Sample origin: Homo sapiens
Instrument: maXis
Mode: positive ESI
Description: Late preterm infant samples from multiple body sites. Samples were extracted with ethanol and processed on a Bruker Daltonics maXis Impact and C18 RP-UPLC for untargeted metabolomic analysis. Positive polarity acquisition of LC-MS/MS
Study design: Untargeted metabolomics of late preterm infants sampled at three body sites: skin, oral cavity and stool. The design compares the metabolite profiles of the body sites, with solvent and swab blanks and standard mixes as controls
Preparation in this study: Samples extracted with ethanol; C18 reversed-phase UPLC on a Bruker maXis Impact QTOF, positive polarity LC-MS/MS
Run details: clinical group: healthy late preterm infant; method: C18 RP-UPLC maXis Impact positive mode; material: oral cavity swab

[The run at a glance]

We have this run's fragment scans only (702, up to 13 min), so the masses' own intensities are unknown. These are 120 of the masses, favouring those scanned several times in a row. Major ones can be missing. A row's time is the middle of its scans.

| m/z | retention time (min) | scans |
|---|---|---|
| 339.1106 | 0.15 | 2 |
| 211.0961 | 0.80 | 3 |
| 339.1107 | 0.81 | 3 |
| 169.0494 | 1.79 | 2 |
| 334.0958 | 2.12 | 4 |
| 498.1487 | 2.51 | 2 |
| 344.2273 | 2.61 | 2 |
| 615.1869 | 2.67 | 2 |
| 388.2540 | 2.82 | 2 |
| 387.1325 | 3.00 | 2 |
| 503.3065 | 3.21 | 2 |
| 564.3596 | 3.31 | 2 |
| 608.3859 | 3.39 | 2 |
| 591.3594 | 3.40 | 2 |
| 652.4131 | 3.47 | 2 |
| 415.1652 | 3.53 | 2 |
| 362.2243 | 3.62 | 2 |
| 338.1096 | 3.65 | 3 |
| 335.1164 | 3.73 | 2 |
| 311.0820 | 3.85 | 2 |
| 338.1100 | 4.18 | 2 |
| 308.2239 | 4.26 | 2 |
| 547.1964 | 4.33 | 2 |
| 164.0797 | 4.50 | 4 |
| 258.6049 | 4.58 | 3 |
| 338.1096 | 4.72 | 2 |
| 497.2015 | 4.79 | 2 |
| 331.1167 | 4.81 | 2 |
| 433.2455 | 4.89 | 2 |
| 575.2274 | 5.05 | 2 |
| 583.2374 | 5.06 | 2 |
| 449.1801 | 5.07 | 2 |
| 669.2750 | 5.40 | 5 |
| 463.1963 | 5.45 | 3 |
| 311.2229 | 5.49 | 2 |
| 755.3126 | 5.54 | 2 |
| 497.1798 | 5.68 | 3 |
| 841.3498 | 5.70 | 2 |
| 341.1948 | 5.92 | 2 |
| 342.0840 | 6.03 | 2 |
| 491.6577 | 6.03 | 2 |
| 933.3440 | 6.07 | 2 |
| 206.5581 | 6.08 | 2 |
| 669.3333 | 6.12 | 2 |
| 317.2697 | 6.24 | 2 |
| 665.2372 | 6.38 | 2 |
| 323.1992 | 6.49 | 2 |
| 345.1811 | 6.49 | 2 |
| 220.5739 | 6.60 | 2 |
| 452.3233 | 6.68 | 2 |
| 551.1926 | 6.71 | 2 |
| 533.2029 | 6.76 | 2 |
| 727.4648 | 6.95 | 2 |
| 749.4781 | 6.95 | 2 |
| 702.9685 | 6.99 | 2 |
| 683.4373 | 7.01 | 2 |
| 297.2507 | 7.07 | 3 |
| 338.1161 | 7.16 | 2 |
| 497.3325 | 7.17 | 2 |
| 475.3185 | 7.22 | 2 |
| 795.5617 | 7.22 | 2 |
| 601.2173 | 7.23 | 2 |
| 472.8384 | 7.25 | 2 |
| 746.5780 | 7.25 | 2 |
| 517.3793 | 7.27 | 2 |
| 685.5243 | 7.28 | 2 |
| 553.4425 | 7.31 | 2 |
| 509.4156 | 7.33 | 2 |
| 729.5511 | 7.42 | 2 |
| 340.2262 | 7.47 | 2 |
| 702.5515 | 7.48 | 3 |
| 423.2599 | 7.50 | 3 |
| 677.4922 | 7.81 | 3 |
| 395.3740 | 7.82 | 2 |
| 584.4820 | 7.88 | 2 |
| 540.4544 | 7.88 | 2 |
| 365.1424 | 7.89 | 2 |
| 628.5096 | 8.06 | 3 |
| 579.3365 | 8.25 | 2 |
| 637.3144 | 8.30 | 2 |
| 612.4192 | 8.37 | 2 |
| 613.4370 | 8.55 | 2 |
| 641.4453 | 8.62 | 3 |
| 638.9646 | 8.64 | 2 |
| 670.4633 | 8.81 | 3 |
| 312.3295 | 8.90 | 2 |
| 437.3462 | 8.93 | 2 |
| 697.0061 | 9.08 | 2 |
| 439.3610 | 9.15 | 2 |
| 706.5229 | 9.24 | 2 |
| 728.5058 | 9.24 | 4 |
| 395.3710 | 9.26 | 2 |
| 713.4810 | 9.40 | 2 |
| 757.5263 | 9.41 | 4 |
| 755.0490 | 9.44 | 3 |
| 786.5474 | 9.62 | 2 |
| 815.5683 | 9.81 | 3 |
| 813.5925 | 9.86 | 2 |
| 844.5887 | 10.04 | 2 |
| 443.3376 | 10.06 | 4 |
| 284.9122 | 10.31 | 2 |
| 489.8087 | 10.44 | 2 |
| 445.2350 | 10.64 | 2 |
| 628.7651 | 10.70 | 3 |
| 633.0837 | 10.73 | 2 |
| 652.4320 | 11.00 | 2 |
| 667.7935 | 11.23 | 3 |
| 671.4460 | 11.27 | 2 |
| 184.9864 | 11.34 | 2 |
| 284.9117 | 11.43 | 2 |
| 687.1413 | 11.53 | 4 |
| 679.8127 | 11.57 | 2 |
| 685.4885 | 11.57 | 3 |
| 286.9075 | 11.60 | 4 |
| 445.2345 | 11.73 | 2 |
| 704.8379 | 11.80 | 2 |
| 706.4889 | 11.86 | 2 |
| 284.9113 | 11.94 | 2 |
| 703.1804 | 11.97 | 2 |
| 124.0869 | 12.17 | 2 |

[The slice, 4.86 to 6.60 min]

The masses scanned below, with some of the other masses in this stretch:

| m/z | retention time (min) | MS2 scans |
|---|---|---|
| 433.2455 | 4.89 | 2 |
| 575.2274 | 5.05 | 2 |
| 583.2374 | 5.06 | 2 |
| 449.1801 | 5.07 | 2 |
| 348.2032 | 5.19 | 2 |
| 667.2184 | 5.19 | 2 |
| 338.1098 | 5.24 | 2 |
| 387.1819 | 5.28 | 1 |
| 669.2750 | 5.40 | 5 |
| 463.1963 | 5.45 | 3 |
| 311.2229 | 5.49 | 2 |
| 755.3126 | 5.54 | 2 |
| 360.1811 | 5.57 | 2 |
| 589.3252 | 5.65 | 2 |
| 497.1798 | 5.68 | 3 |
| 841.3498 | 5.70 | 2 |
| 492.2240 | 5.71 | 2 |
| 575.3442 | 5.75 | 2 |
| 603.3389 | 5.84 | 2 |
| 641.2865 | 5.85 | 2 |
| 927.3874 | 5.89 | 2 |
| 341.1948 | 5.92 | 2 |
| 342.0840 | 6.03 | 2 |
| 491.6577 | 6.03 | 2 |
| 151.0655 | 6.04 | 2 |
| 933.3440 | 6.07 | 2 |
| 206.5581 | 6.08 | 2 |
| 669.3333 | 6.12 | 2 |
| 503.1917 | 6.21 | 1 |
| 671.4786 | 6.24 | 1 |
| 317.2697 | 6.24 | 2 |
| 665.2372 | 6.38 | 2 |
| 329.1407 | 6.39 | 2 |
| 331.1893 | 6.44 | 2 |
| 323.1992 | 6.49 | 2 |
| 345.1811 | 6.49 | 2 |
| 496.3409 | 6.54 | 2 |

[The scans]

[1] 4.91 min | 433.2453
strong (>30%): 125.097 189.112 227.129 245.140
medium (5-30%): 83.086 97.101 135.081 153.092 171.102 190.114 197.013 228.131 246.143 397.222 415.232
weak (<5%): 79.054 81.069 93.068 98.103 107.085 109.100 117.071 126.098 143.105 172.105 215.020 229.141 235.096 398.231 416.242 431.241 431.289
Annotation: Best ion formula, uncertain: C21H37O9+.
Fragment ions:
83.086 C6H11+
97.101 C7H13+
107.085 C8H11+
125.097 C8H13O+
135.081 C9H11O+
153.092 C9H13O2+
171.102 C9H15O3+
189.112 C9H17O4+
227.129 C12H19O4+
397.222 C21H33O7+ (2 H2O lost)
415.232 C21H35O8+ (H2O lost)

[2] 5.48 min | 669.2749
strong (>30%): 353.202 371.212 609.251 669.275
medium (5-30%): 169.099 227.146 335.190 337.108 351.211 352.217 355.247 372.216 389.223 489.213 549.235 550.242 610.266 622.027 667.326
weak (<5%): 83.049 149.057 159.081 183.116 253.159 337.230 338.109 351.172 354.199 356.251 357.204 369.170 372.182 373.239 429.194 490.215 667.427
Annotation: Ion C36H40F3N2O7+; neutral C36H39F3N2O7, RDBE 17; structure open.
Fragment ions:
169.099 C5H14FN2O3+
227.146 C10H21F2O3+
609.251 C34H37F2NO7+•
610.266 C34H37F3N2O5+•
669.275 C36H40F3N2O7+ precursor

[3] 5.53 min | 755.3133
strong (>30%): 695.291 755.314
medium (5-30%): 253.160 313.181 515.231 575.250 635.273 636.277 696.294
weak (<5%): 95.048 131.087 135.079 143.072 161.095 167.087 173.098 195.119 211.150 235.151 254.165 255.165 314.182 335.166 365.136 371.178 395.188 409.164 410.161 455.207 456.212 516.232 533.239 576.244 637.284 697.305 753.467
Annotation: Best ion formula, uncertain: C34H52NaO17+.
Fragment ions:
253.160 C18H21O+
313.181 C20H25O3+
455.207 C17H36NaO12+
575.250 C21H44NaO16+
635.273 C32H43O13+
755.314 C34H52NaO17+ precursor

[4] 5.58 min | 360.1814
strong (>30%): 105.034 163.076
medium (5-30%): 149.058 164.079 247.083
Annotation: [M+NH4]+ of C20H22O5; best candidate, uncertain: Di(propylene glycol) dibenzoate, CC(COCC(C)OC(=O)c1ccccc1)OC(=O)c1ccccc1. Class: Benzene and substituted derivatives.
Possible structures for C20H22O5 [M+NH4]+ (probability):
Di(propylene glycol) dibenzoate, CC(COCC(C)OC(=O)c1ccccc1)OC(=O)c1ccccc1: 0.63
2-(2-benzoyloxypropoxy)propyl benzoate, CC(COC(=O)c1ccccc1)OCC(C)OC(=O)c1ccccc1: 0.14
2-(1-benzoyloxypropan-2-yloxy)propyl benzoate, CC(COC(=O)c1ccccc1)OC(C)COC(=O)c1ccccc1: 0.06
3-(3-benzoyloxypropoxy)propyl benzoate, O=C(OCCCOCCCOC(=O)c1ccccc1)c1ccccc1: 0.04
none of these: 0.13
Fragment ions:
105.034 C7H5O+
163.076 C10H11O2+

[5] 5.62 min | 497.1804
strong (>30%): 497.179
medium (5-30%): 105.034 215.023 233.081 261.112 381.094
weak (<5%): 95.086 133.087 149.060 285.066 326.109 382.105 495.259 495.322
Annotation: Ion C25H30NaO9+, likely [M+Na]+ of C25H30O9; structure open. A better scan would help confirm this.
Fragment ions:
95.086 C7H11+
105.034 C7H5O+
149.060 C9H9O2+
233.081 C13H13O4+
261.112 C15H17O4+
381.094 C19H18NaO7+
497.179 C25H30NaO9+ precursor

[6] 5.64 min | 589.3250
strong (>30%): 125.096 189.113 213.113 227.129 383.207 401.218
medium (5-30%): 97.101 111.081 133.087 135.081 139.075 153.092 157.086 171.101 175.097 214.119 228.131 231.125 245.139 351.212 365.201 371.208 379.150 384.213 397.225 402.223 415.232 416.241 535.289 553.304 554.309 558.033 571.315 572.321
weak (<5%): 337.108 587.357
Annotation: Composition C29H49O12+; not identified further. Class: Glycerolipids.
Fragment ions:
97.101 C7H13+
111.081 C7H11O+
125.096 C8H13O+
135.081 C9H11O+
139.075 C8H11O2+
153.092 C9H13O2+
157.086 C8H13O3+
171.101 C9H15O3+
175.097 C8H15O4+
213.113 C11H17O4+
245.139 C12H21O5+
371.208 C19H31O7+
383.207 C20H31O7+
401.218 C20H33O8+
415.232 C21H35O8+
535.289 C29H43O9+ (3 H2O lost)
571.315 C29H47O11+ (H2O lost)

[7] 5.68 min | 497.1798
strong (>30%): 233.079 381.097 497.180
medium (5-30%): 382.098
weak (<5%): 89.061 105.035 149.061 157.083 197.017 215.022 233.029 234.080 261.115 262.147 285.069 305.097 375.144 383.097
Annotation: Composition C25H30NaO9+; not identified further. A better scan would help confirm this.

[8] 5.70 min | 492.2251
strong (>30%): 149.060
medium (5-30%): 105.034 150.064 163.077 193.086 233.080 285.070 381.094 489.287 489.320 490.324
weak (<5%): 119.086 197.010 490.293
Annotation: Appears at about the same time as scan 5, and together they fit one molecule, C25H30O9, as [M+Na]+ there and [M+NH4]+ here. That would make the ion C25H34NO9+.
Fragment ions:
105.034 C7H5O+
119.086 C9H11+
149.060 C9H9O2+
193.086 C11H13O3+
233.080 C13H13O4+

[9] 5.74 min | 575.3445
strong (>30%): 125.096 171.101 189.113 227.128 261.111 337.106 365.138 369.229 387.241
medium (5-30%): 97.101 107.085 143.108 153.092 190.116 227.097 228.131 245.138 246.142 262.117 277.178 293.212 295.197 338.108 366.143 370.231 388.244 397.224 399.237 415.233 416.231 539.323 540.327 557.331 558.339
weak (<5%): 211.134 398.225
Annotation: Composition C29H51O11+; not identified further. Class: Glycerolipids.
Fragment ions:
97.101 C7H13+
107.085 C8H11+
125.096 C8H13O+
153.092 C9H13O2+
171.101 C9H15O3+
189.113 C9H17O4+
211.134 C12H19O3+
227.128 C12H19O4+
245.138 C12H21O5+
261.111 C15H17O4+
293.212 C18H29O3+
369.229 C20H33O6+
397.224 C21H33O7+
399.237 C21H35O7+
415.233 C21H35O8+
539.323 C29H47O9+ (2 H2O lost)
557.331 C29H49O10+ (H2O lost)

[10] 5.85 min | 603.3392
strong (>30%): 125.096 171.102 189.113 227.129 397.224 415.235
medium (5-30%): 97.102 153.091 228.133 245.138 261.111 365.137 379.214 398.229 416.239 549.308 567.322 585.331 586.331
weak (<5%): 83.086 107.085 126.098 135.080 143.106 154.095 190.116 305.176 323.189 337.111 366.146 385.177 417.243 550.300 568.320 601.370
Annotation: Best ion formula, uncertain: C30H51O12+.
Fragment ions:
125.096 C8H13O+
153.091 C9H13O2+
171.102 C9H15O3+
189.113 C9H17O4+
227.129 C12H19O4+
245.138 C12H21O5+
261.111 C15H17O4+
305.176 C18H25O4+
379.214 C21H31O6+
397.224 C21H33O7+
415.235 C21H35O8+
549.308 C30H45O9+ (3 H2O lost)

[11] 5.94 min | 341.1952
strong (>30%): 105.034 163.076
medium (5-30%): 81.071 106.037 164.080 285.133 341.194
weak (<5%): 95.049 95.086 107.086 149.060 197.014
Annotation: Formula candidates: C18H29O6+, score 0.50. If C18H29O6+: fragment formulas: 285.133 C14H21O6+, 163.076 C10H11O2+, 107.086 C8H11+, 105.034 C7H5O+, 81.071 C6H9+. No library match.

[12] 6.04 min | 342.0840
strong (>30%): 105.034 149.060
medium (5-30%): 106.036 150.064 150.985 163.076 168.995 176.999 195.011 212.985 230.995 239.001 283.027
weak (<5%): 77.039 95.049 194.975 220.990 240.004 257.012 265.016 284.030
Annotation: Formula candidates: C9H23NNaO7P2+, score 0.42. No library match.

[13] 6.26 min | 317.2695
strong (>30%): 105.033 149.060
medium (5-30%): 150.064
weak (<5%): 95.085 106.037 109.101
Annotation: Ion C18H37O4+, likely [M+H]+ of C18H36O4; structure open.

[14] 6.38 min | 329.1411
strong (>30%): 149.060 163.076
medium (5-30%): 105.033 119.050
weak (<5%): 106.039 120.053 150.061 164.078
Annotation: [M+H]+ of C19H20O5; best candidate, uncertain: 2-(2-benzoyloxyethoxy)ethyl 4-methylbenzoate, Cc1ccc(C(=O)OCCOCCOC(=O)c2ccccc2)cc1.
Possible structures for C19H20O5 [M+H]+ (probability):
2-(2-benzoyloxyethoxy)ethyl 4-methylbenzoate, Cc1ccc(C(=O)OCCOCCOC(=O)c2ccccc2)cc1: 0.61
none of these: 0.39
Fragment ions:
105.033 C7H5O+
119.050 C8H7O+
149.060 C9H9O2+
163.076 C10H11O2+

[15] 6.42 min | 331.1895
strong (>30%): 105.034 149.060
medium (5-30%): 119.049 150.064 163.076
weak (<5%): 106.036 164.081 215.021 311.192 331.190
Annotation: [M+Na]+ of C18H28O4; best candidate, uncertain: 2-(2-heptoxyethoxy)ethyl benzoate, CCCCCCCOCCOCCOC(=O)c1ccccc1.
Possible structures for C18H28O4 [M+Na]+ (probability):
2-(2-heptoxyethoxy)ethyl benzoate, CCCCCCCOCCOCCOC(=O)c1ccccc1: 0.58
none of these: 0.42
Fragment ions:
105.034 C7H5O+
119.049 C8H7O+
149.060 C9H9O2+
163.076 C10H11O2+
331.190 C18H28NaO4+ precursor

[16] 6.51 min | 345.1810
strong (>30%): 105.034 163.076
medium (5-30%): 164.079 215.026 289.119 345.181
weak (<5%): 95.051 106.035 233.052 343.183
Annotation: [M+Na]+ of C15H31O5P; best candidate, uncertain: butyl 3-dibutoxyphosphorylpropanoate, CCCCOC(=O)CCP(=O)(OCCCC)OCCCC. Class: Organic phosphonic acids and derivatives. Another ion of the same compound would help confirm this.
Fragment ions:
105.034 C7H5O+
163.076 C10H11O2+
289.119 C11H23NaO5P+ (C4H8 lost)
345.181 C15H31NaO5P+ precursor

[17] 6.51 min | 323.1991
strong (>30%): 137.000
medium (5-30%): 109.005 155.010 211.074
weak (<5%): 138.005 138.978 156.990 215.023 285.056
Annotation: Elutes with scan 16, and the two masses fit one molecule, C15H31O5P, as [M+Na]+ there and [M+H]+ here. [M+H]+ of C15H31O5P, probably butyl 3-dibutoxyphosphorylpropanoate, CCCCOC(=O)CCP(=O)(OCCCC)OCCCC. Class: Organic phosphonic acids and derivatives.
Possible structures for C15H31O5P [M+H]+ (probability):
butyl 3-dibutoxyphosphorylpropanoate, CCCCOC(=O)CCP(=O)(OCCCC)OCCCC: 0.72
none of these: 0.28
Fragment ions:
109.005 C2H6O3P+
137.000 C3H6O4P+
155.010 C3H8O5P+

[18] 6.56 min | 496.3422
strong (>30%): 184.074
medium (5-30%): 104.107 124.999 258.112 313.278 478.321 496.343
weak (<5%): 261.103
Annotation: lysophosphatidylcholine; LPC 16:0; C24H50NO7P; [M+H]+.
Fragment ions:
104.107 C5H14NO+
124.999 C2H6O4P+
184.074 C5H15NO4P+
496.343 C24H51NO7P+ precursor

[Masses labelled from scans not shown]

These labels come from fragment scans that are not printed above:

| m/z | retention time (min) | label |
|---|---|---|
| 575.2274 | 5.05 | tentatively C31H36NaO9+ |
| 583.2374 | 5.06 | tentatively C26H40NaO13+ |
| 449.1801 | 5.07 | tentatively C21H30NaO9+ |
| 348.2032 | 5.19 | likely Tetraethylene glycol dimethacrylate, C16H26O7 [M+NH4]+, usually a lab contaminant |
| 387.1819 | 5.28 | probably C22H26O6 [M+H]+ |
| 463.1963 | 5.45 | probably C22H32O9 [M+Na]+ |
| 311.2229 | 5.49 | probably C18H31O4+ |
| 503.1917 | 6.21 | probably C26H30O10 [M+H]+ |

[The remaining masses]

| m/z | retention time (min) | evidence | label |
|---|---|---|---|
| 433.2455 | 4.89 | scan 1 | tentatively C21H37O9+ |
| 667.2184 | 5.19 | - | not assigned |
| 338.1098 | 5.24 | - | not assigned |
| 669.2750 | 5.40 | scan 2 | C36H40F3N2O7+ |
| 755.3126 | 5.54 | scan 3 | tentatively C34H52NaO17+ |
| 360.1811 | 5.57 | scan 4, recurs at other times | tentatively Di(propylene glycol) dibenzoate, C20H22O5 [M+NH4]+, usually a lab contaminant (perhaps background, or a peak's tail) |
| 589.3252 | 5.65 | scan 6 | C29H49O12+ |
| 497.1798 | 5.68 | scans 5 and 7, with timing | probably [M+Na]+ of the molecule that gives 492.2240 (C25H30O9) |
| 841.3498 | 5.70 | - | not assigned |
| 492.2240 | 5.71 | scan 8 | probably C25H30O9 [M+NH4]+ |
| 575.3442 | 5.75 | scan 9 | C29H51O11+ |
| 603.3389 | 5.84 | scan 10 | tentatively C30H51O12+ |
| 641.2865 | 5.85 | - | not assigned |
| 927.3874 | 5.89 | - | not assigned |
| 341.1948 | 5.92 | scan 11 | not assigned |
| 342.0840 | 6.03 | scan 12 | not assigned |
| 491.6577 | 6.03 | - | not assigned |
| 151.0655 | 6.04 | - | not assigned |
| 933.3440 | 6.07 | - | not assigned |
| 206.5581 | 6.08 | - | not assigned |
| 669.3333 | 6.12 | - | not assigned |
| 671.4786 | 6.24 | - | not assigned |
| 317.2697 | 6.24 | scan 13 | probably C18H36O4 [M+H]+ |
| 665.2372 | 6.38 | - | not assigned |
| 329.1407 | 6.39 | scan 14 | tentatively 2-(2-benzoyloxyethoxy)ethyl 4-methylbenzoate, C19H20O5 [M+H]+, usually a lab contaminant |
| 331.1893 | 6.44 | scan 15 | tentatively 2-(2-heptoxyethoxy)ethyl benzoate, C18H28O4 [M+Na]+, usually a lab contaminant |
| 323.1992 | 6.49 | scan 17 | likely butyl 3-dibutoxyphosphorylpropanoate, C15H31O5P [M+H]+, usually a lab contaminant |
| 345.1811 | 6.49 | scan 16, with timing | probably [M+Na]+ of the molecule that gives 323.1992 (likely butyl 3-dibutoxyphosphorylpropanoate), usually a lab contaminant |
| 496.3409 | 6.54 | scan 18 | LPC 16:0, C24H50NO7P [M+H]+ |

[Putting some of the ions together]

- At 5.71 min, 2 masses probably come from one molecule, C25H30O9: 492.2240 [M+NH4]+ and 497.1798 [M+Na]+.
- At 6.49 min, 2 masses probably come from one molecule, likely butyl 3-dibutoxyphosphorylpropanoate (C15H31O5P), usually a lab contaminant: 323.1992 [M+H]+ and 345.1811 [M+Na]+.